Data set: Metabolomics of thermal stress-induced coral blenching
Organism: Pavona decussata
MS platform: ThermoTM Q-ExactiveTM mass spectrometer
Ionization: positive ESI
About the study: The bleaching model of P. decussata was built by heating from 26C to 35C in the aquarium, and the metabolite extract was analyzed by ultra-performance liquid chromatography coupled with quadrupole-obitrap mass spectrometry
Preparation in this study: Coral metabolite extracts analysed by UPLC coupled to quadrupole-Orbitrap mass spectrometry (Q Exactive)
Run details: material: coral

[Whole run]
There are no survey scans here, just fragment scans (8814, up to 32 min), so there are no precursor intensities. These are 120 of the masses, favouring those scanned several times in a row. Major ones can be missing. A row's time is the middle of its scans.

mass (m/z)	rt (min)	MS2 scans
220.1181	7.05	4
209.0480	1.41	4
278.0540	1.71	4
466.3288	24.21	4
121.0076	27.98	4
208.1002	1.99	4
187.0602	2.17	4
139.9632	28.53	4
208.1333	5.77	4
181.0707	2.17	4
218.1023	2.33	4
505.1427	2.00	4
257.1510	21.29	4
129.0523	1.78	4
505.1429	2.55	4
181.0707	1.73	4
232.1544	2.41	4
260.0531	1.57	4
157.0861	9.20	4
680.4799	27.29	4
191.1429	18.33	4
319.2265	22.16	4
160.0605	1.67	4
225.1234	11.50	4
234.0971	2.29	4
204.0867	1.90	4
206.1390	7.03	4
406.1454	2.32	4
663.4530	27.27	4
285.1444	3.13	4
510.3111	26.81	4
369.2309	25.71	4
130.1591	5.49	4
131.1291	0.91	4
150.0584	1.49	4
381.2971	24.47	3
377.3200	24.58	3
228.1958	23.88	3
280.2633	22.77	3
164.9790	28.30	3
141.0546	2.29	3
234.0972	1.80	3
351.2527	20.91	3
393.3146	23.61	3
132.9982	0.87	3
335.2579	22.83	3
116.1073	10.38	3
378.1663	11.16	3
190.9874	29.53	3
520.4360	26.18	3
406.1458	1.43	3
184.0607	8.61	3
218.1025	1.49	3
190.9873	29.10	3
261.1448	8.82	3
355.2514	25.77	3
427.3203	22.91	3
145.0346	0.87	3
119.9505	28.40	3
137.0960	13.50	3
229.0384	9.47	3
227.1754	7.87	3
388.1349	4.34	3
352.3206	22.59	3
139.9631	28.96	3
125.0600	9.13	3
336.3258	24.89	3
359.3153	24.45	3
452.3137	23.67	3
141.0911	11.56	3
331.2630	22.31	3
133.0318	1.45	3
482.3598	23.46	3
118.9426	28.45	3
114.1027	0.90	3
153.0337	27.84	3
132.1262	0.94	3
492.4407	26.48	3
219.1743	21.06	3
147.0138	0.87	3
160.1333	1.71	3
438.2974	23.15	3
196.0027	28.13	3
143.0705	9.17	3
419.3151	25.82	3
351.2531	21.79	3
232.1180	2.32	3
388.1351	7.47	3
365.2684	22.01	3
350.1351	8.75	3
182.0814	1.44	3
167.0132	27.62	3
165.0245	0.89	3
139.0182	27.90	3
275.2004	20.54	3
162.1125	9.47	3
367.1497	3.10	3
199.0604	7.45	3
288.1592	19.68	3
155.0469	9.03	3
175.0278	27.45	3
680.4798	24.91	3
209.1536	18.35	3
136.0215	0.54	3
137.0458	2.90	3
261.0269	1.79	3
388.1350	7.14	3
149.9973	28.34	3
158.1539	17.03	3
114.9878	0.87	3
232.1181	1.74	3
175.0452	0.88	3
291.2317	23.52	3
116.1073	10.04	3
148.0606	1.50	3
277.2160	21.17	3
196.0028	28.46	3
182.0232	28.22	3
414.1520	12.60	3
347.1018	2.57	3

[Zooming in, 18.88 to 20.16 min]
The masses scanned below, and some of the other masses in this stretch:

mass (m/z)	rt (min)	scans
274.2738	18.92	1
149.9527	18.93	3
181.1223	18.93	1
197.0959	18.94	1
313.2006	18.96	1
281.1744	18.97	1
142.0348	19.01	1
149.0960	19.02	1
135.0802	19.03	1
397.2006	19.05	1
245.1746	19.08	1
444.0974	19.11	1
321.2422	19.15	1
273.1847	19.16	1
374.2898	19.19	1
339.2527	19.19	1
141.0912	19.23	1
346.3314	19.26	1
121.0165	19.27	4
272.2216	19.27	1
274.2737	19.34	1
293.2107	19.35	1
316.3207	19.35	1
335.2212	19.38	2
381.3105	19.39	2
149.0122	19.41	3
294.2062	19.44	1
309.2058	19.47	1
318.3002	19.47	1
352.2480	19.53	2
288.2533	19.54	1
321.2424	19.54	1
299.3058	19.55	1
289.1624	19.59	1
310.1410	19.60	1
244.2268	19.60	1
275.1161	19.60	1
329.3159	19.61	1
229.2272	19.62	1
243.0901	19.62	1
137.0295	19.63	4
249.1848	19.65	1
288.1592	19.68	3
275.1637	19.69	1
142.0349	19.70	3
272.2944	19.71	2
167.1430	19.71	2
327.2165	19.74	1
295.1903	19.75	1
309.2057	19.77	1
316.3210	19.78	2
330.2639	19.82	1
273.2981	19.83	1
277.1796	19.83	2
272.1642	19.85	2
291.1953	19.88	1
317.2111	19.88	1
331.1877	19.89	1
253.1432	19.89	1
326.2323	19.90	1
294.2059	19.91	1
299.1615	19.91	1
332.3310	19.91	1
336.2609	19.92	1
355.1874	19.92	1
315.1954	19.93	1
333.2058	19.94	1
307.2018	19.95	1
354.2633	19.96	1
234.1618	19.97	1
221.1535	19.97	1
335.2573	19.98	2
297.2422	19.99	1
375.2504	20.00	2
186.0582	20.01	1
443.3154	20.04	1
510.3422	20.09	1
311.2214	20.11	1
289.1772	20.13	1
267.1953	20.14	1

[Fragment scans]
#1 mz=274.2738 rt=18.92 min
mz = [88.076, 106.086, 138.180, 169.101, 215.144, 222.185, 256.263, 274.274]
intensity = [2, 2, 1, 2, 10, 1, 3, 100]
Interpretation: Precursor loses H2O to 256.263. Ion formula C16H36NO2+; adduct and structure open.

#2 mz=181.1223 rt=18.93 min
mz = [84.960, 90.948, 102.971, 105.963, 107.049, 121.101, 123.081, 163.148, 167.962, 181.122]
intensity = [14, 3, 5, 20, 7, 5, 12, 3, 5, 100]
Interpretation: Precursor loses C2H4O2 to 121.101. Ion formula probably C11H17O2+.

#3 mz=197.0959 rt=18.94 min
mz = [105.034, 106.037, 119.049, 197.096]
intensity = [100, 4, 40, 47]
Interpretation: Ion formula C14H13O+; adduct and structure open. Confidence 1.00. Likely class: Benzene and substituted derivatives.

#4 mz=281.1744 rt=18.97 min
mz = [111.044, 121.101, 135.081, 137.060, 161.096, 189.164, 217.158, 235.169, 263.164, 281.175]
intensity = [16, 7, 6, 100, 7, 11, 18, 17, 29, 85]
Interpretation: Ion formula C16H25O4+; adduct and structure open. Confidence 0.99.

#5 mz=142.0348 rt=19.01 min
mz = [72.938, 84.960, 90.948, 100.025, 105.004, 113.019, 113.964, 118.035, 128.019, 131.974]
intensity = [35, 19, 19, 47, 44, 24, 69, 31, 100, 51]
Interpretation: Precursor loses C2H2O to 100.025. Formula: undetermined. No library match.

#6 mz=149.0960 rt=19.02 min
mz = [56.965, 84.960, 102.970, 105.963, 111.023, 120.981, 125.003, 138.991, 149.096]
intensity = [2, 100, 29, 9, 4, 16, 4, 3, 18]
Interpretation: Ion formula probably C10H13O+. This spectrum alone may not be enough to confirm it. Much of the strong signal is not assigned to this ion.

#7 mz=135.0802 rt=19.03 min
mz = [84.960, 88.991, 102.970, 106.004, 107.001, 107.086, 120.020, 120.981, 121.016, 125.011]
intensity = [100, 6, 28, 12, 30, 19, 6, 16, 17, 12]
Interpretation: Precursor loses CO to 107.086. Ion formula probably C9H11O+. Much of the strong signal is not assigned to this ion.

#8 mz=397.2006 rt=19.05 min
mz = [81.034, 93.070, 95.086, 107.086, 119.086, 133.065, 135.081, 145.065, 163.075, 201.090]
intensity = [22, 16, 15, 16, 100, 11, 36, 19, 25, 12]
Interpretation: Ion formula C24H29O5+; adduct and structure open. Confidence 0.98.

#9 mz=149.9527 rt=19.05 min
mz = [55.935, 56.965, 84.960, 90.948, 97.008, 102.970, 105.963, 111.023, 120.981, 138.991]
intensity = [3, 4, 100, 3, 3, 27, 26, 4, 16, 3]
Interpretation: Likely inorganic or metal-containing ion. Confidence 0.80.

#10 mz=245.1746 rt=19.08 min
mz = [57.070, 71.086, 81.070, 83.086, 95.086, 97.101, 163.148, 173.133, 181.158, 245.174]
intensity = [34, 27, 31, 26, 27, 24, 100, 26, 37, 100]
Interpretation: Precursor loses CH2O2 + H2O to 181.158. [M+H]+ of C13H24O4; probably Brassylic acid, O=C(O)CCCCCCCCCCCC(=O)O or a near isomer. Confidence 0.81. Likely class: Fatty Acyls.

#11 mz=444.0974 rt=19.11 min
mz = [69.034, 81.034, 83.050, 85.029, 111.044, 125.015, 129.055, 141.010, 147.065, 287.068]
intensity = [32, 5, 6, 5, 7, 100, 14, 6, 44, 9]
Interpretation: Ion C20H24Cl2NO6+, likely [M+NH4]+ of C20H20Cl2O6; structure open. Confidence 0.99.
Structure candidates for C20H20Cl2O6 [M+NH4]+, most likely first:
  OCC(O)C1OC(c2cccc(Cl)c2)OC2COC(c3cccc(Cl)c3)OC21 (8%)
  OCC1OC(c2cccc(Cl)c2)OCC(O)C2OC(c3cccc(Cl)c3)OC12 (5%)
  OCC(O)C1OC(c2ccc(Cl)cc2)OC2COC(c3ccc(Cl)cc3)OC21 (5%)
  OC(C1COC(c2ccc(Cl)cc2)O1)C(O)C1COC(c2ccc(Cl)cc2)O1 (4%)
  OCC(O)C1OC(c2ccc(Cl)cc2)OCC2OC(c3ccc(Cl)cc3)OC21 (4%)
  something else (74%)

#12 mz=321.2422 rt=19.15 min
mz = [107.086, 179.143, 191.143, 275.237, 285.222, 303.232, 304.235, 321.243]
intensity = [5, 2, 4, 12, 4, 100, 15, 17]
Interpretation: Ion formula C20H33O3+; adduct and structure open. Confidence 1.00.

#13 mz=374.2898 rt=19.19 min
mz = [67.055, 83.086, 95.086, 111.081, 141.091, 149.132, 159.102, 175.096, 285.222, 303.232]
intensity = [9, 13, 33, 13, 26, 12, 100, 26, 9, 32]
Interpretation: Tentatively the lipid FA 20:2;O3 (C20H36O5, [M+NH4]+). Confidence 0.59.

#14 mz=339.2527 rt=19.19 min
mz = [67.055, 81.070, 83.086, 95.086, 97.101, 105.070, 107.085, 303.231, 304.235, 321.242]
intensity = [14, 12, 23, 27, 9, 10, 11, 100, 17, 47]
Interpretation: Comes out with scan 13, and together they fit one molecule, C20H36O5, as [M+NH4]+ there and [M+H-H2O]+ here. The ion is then C20H35O4+.
Structure candidates for C20H34O4 [M+H]+, most likely first:
  11-Deoxy-PGE1, CCCCCC(O)C=CC1CCC(=O)C1CCCCCCC(=O)O (13%)
  something else (87%)

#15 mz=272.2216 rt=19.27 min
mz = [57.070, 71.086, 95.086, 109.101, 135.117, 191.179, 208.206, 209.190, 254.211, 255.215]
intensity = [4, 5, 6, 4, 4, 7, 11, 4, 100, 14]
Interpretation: Ion C15H30NO3+, likely [M+H]+ of C15H29NO3; structure open. Confidence 0.94.
Structure candidates for C15H29NO3 [M+H]+, most likely first:
  15-amino-15-oxopentadecanoic acid, NC(=O)CCCCCCCCCCCCCC(=O)O (in silico) (16%)
  something else (84%)

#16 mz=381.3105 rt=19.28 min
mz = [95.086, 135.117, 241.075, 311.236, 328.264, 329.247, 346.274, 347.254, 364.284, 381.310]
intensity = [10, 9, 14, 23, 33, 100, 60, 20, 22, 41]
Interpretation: Precursor loses NH3 to 364.284, H2O + NH3 to 346.274. Small ions: 135.117 C10H15+, 95.086 C7H11+. Formula: undetermined. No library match.

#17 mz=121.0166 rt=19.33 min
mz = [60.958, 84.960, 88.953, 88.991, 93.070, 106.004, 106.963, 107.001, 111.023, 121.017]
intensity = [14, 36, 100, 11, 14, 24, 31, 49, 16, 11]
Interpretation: Precursor loses CH4O to 88.991. Formula: undetermined. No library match.

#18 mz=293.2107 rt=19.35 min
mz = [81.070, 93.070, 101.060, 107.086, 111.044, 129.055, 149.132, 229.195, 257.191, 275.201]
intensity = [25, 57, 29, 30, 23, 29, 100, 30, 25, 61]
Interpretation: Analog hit: FA 20:4;O | [M+H]+ | delta -28.0313 | -C2H4. That gives C18H28O3 ([M+H]+). Reads as C2H4 fewer (chain two carbons shorter). The formula is firmer than the structure.

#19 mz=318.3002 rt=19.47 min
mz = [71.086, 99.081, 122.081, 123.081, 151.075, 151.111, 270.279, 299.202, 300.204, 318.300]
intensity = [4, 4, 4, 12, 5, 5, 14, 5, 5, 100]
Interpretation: Ion formula probably C18H40NO3+. Confidence 0.84.
Structure candidates for C18H36O3 [M+NH4]+, most likely first:
  2-hydroxyoctadecanoate, CCCCCCCCCCCCCCCCC(O)C(=O)O (24%)
  13-hydroxy-octadecanoate, CCCCCC(O)CCCCCCCCCCCC(=O)O (5%)
  something else (71%)

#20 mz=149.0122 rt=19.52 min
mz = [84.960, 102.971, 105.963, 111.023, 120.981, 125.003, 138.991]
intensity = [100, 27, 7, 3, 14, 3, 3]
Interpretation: Reads as calcium adduct ion (CaC3H9O4+). Confidence 0.72.

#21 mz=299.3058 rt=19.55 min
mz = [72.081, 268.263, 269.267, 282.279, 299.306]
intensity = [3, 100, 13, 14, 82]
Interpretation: Precursor loses NH3 to 282.279, CH5N to 268.263. Tentatively N-[3-(methylamino)propyl]tetradecanamide, CCCCCCCCCCCCCC(=O)NCCCNC or a related isomer (C18H38N2O, [M+H]+). Confidence 0.50.

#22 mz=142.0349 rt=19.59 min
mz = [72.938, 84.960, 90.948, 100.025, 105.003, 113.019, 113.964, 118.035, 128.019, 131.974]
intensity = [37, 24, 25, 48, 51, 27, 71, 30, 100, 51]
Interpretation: Precursor loses C2H2O to 100.025. Formula: undetermined. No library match.

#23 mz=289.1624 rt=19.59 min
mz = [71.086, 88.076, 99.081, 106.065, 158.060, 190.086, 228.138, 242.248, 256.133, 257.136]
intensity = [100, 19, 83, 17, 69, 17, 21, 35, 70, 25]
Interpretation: Ion formula probably C17H22NO3+. What was isolated is the M+1 isotope of that ion. Confidence 0.82.

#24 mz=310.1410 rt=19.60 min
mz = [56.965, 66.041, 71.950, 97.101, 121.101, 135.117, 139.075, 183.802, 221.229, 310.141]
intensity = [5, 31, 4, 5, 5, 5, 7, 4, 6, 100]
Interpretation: Ion formula probably C17H21NNaO3+. Another ion of the same compound would help confirm this.

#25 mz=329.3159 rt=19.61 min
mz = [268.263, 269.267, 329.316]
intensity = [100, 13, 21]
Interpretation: [M+H]+ of C19H40N2O2; probably N,N-dimethyl-3-(tetradecanoylamino)propan-1-amine oxide, CCCCCCCCCCCCCC(=O)NCCC[N+](C)(C)[O-] or a near isomer. Confidence 0.74.

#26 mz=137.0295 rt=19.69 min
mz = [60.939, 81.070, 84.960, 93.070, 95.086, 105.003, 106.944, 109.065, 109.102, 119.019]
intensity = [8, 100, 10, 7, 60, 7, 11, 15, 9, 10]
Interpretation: Precursor loses H2O to 119.019. Formula: undetermined. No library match.

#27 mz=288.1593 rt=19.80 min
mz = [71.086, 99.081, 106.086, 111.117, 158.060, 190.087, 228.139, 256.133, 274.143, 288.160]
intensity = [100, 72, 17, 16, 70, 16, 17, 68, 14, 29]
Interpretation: Ion C17H22NO3+, likely [M+H]+ of C17H21NO3; structure open. Confidence 0.92.

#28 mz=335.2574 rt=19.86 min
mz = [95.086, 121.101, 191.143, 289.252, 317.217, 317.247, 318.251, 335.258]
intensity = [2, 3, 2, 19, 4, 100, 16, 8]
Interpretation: Ion formula C21H35O3+; adduct and structure open. Confidence 0.96.

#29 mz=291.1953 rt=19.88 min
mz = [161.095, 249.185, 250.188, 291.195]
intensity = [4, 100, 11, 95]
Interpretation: Ion formula C18H27O3+; adduct and structure open. Confidence 0.98.

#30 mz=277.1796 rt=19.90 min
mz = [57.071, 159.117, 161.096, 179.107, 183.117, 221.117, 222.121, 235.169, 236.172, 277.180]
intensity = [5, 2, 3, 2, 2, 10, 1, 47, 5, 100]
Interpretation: Ion formula C17H25O3+; adduct and structure open. Confidence 0.99.

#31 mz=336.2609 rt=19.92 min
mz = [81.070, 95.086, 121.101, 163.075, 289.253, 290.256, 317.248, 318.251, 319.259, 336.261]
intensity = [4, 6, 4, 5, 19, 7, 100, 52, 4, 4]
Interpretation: Precursor loses H2O to 318.251. Ion formula probably C21H35O3+. What was isolated is the M+1 isotope of that ion. Confidence 0.82.

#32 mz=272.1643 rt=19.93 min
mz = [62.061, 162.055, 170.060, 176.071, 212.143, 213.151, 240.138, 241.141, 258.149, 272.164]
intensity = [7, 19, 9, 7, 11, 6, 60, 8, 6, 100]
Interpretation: Ion formula C17H22NO2+; adduct and structure open. Confidence 0.98.

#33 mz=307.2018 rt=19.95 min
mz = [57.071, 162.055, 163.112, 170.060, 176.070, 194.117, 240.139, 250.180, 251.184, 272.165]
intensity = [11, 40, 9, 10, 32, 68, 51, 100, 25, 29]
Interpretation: Precursor loses H2O + NH3 to 272.165. Small ions: 163.112 C11H15O+, 57.071 C4H9+. Ranked ion formulas (unconfirmed): C17H27N2O3+, score 0.55. If right, neutral C17H26N2O3, [M+H]+. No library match.

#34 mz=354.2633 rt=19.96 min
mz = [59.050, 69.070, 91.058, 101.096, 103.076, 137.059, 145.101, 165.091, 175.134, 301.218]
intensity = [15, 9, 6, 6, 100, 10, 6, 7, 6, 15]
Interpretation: Likely Prostaglandin A1, CCCCCC(O)C=CC1C=CC(=O)C1CCCCCCC(=O)O (C20H32O4, [M+NH4]+). Confidence 0.80.
Structure candidates for C20H32O4 [M+NH4]+, most likely first:
  Prostaglandin A1, CCCCCC(O)C=CC1C=CC(=O)C1CCCCCCC(=O)O (80%)
  something else (20%)

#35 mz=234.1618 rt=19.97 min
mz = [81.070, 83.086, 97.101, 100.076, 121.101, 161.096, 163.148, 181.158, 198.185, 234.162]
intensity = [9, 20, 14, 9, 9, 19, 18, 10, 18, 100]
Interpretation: Precursor loses HCl to 198.185. Tentatively 12-chlorododecanamide, NC(=O)CCCCCCCCCCCCl or a related isomer (C12H24ClNO, [M+H]+). Confidence 0.64.

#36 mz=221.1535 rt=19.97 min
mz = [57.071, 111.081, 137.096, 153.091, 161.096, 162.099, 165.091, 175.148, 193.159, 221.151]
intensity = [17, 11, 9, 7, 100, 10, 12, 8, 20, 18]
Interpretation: Ion formula C14H21O2+; adduct and structure open. Confidence 1.00.

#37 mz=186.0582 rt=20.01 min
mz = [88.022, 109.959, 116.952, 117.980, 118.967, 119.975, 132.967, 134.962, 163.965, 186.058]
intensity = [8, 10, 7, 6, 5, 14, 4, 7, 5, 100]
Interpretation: Likely inorganic or metal-containing ion. Confidence 0.80.

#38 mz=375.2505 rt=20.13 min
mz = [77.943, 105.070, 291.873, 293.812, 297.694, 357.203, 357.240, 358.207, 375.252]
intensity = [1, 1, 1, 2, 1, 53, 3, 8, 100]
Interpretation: Ion formula probably C21H36NaO4+. Another ion of the same compound would help confirm this.

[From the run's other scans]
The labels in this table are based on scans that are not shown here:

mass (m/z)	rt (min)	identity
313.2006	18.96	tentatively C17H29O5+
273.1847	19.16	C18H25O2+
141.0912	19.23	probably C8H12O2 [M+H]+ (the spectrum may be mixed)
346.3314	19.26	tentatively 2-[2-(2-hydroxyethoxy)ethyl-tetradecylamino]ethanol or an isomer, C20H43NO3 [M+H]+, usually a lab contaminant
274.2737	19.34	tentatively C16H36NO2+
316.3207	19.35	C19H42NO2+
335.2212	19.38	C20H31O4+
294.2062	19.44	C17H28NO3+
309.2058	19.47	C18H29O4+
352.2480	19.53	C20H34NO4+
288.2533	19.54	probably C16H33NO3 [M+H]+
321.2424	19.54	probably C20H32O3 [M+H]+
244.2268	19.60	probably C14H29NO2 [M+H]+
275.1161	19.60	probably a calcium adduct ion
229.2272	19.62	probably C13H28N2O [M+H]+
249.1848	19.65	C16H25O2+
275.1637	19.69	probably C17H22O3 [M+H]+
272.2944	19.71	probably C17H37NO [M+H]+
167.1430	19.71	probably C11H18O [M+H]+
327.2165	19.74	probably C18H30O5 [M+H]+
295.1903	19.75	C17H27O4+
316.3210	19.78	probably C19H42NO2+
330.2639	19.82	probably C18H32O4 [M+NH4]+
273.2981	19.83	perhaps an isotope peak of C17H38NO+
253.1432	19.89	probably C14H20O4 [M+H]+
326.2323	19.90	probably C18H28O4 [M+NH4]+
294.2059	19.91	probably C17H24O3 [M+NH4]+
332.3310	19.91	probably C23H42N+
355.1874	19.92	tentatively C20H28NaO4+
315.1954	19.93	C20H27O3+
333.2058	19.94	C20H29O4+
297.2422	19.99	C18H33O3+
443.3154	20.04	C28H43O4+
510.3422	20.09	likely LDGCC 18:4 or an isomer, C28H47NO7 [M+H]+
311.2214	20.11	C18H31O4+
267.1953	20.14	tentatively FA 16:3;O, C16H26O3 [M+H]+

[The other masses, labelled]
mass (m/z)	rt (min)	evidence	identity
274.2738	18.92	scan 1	probably C16H36NO2+
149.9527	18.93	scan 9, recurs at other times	probably an inorganic or metal-containing ion (perhaps background, or a peak's tail)
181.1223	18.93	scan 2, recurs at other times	tentatively C11H17O2+ (perhaps background, or a peak's tail)
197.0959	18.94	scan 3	C14H13O+
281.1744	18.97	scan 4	C16H25O4+
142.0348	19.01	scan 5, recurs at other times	no label (perhaps background, or a peak's tail)
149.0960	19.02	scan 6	tentatively C10H13O+ (the spectrum may be mixed)
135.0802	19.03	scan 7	tentatively C9H11O+ (the spectrum may be mixed), in a PEG-type series, so probably a contaminant
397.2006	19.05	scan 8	C24H29O5+
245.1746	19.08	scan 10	likely Brassylic acid or an isomer, C13H24O4 [M+H]+, usually a lab contaminant
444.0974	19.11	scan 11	probably C20H20Cl2O6 [M+NH4]+
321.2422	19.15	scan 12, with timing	probably [M+H-2H2O]+ of the molecule that gives 374.2898 (tentatively FA 20:2;O3)
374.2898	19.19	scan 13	tentatively FA 20:2;O3, C20H36O5 [M+NH4]+
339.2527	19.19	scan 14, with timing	probably [M+H-H2O]+ of the molecule that gives 374.2898 (tentatively FA 20:2;O3)
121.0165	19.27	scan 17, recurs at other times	no label (perhaps background, or a peak's tail)
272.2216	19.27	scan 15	probably C15H29NO3 [M+H]+
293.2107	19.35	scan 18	probably C18H28O3 [M+H]+
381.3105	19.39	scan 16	no label
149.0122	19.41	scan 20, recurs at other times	probably a calcium adduct ion (perhaps background, or a peak's tail)
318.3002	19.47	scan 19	tentatively C18H40NO3+
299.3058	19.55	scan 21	tentatively N-[3-(methylamino)propyl]tetradecanamide or an isomer, C18H38N2O [M+H]+, usually a lab contaminant
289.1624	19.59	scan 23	perhaps an isotope peak of C17H22NO3+
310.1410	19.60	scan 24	tentatively C17H21NNaO3+
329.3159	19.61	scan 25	likely N,N-dimethyl-3-(tetradecanoylamino)propan-1-amine oxide or an isomer, C19H40N2O2 [M+H]+, usually a lab contaminant
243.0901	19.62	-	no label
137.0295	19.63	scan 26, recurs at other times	no label (perhaps background, or a peak's tail)
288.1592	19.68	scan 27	probably C17H21NO3 [M+H]+
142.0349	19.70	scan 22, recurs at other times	no label (perhaps background, or a peak's tail)
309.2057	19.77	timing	probably [M+H-H2O]+ of the molecule that gives 327.2165 (C18H30O5)
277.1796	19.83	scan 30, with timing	probably [M+H]+ of the molecule that gives 294.2059 (C17H24O3)
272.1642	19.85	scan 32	C17H22NO2+
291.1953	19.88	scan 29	C18H27O3+
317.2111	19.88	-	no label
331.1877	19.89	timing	probably [M+Na]+ of the molecule that gives 326.2323 (C18H28O4)
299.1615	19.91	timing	probably [M+Na]+ of the molecule that gives 294.2059 (C17H24O3)
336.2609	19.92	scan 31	perhaps an isotope peak of C21H35O3+
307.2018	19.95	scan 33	no label
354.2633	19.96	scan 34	likely Prostaglandin A1, C20H32O4 [M+NH4]+
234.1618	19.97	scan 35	tentatively 12-chlorododecanamide or an isomer, C12H24ClNO [M+H]+
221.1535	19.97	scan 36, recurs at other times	C14H21O2+ (perhaps background, or a peak's tail)
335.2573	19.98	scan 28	C21H35O3+
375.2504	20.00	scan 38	tentatively C21H36NaO4+
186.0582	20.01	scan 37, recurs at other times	probably an inorganic or metal-containing ion (perhaps background, or a peak's tail)
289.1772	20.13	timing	probably [M+Na]+ of the molecule that gives 267.1953 (tentatively FA 16:3;O)

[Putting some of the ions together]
- At 19.19 min, 3 masses probably come from one molecule, tentatively FA 20:2;O3 (C20H36O5): 374.2898 [M+NH4]+, 339.2527 [M+H-H2O]+ and 321.2422 [M+H-2H2O]+.
- At 19.74 min, 2 masses probably come from one molecule, C18H30O5: 327.2165 [M+H]+ and 309.2057 [M+H-H2O]+.
- At 19.90 min, 2 masses probably come from one molecule, C18H28O4: 326.2323 [M+NH4]+ and 331.1877 [M+Na]+.
- At 19.91 min, 3 masses probably come from one molecule, C17H24O3: 294.2059 [M+NH4]+, 277.1796 [M+H]+ and 299.1615 [M+Na]+.
- At 20.14 min, 2 masses probably come from one molecule, tentatively FA 16:3;O (C16H26O3): 267.1953 [M+H]+ and 289.1772 [M+Na]+.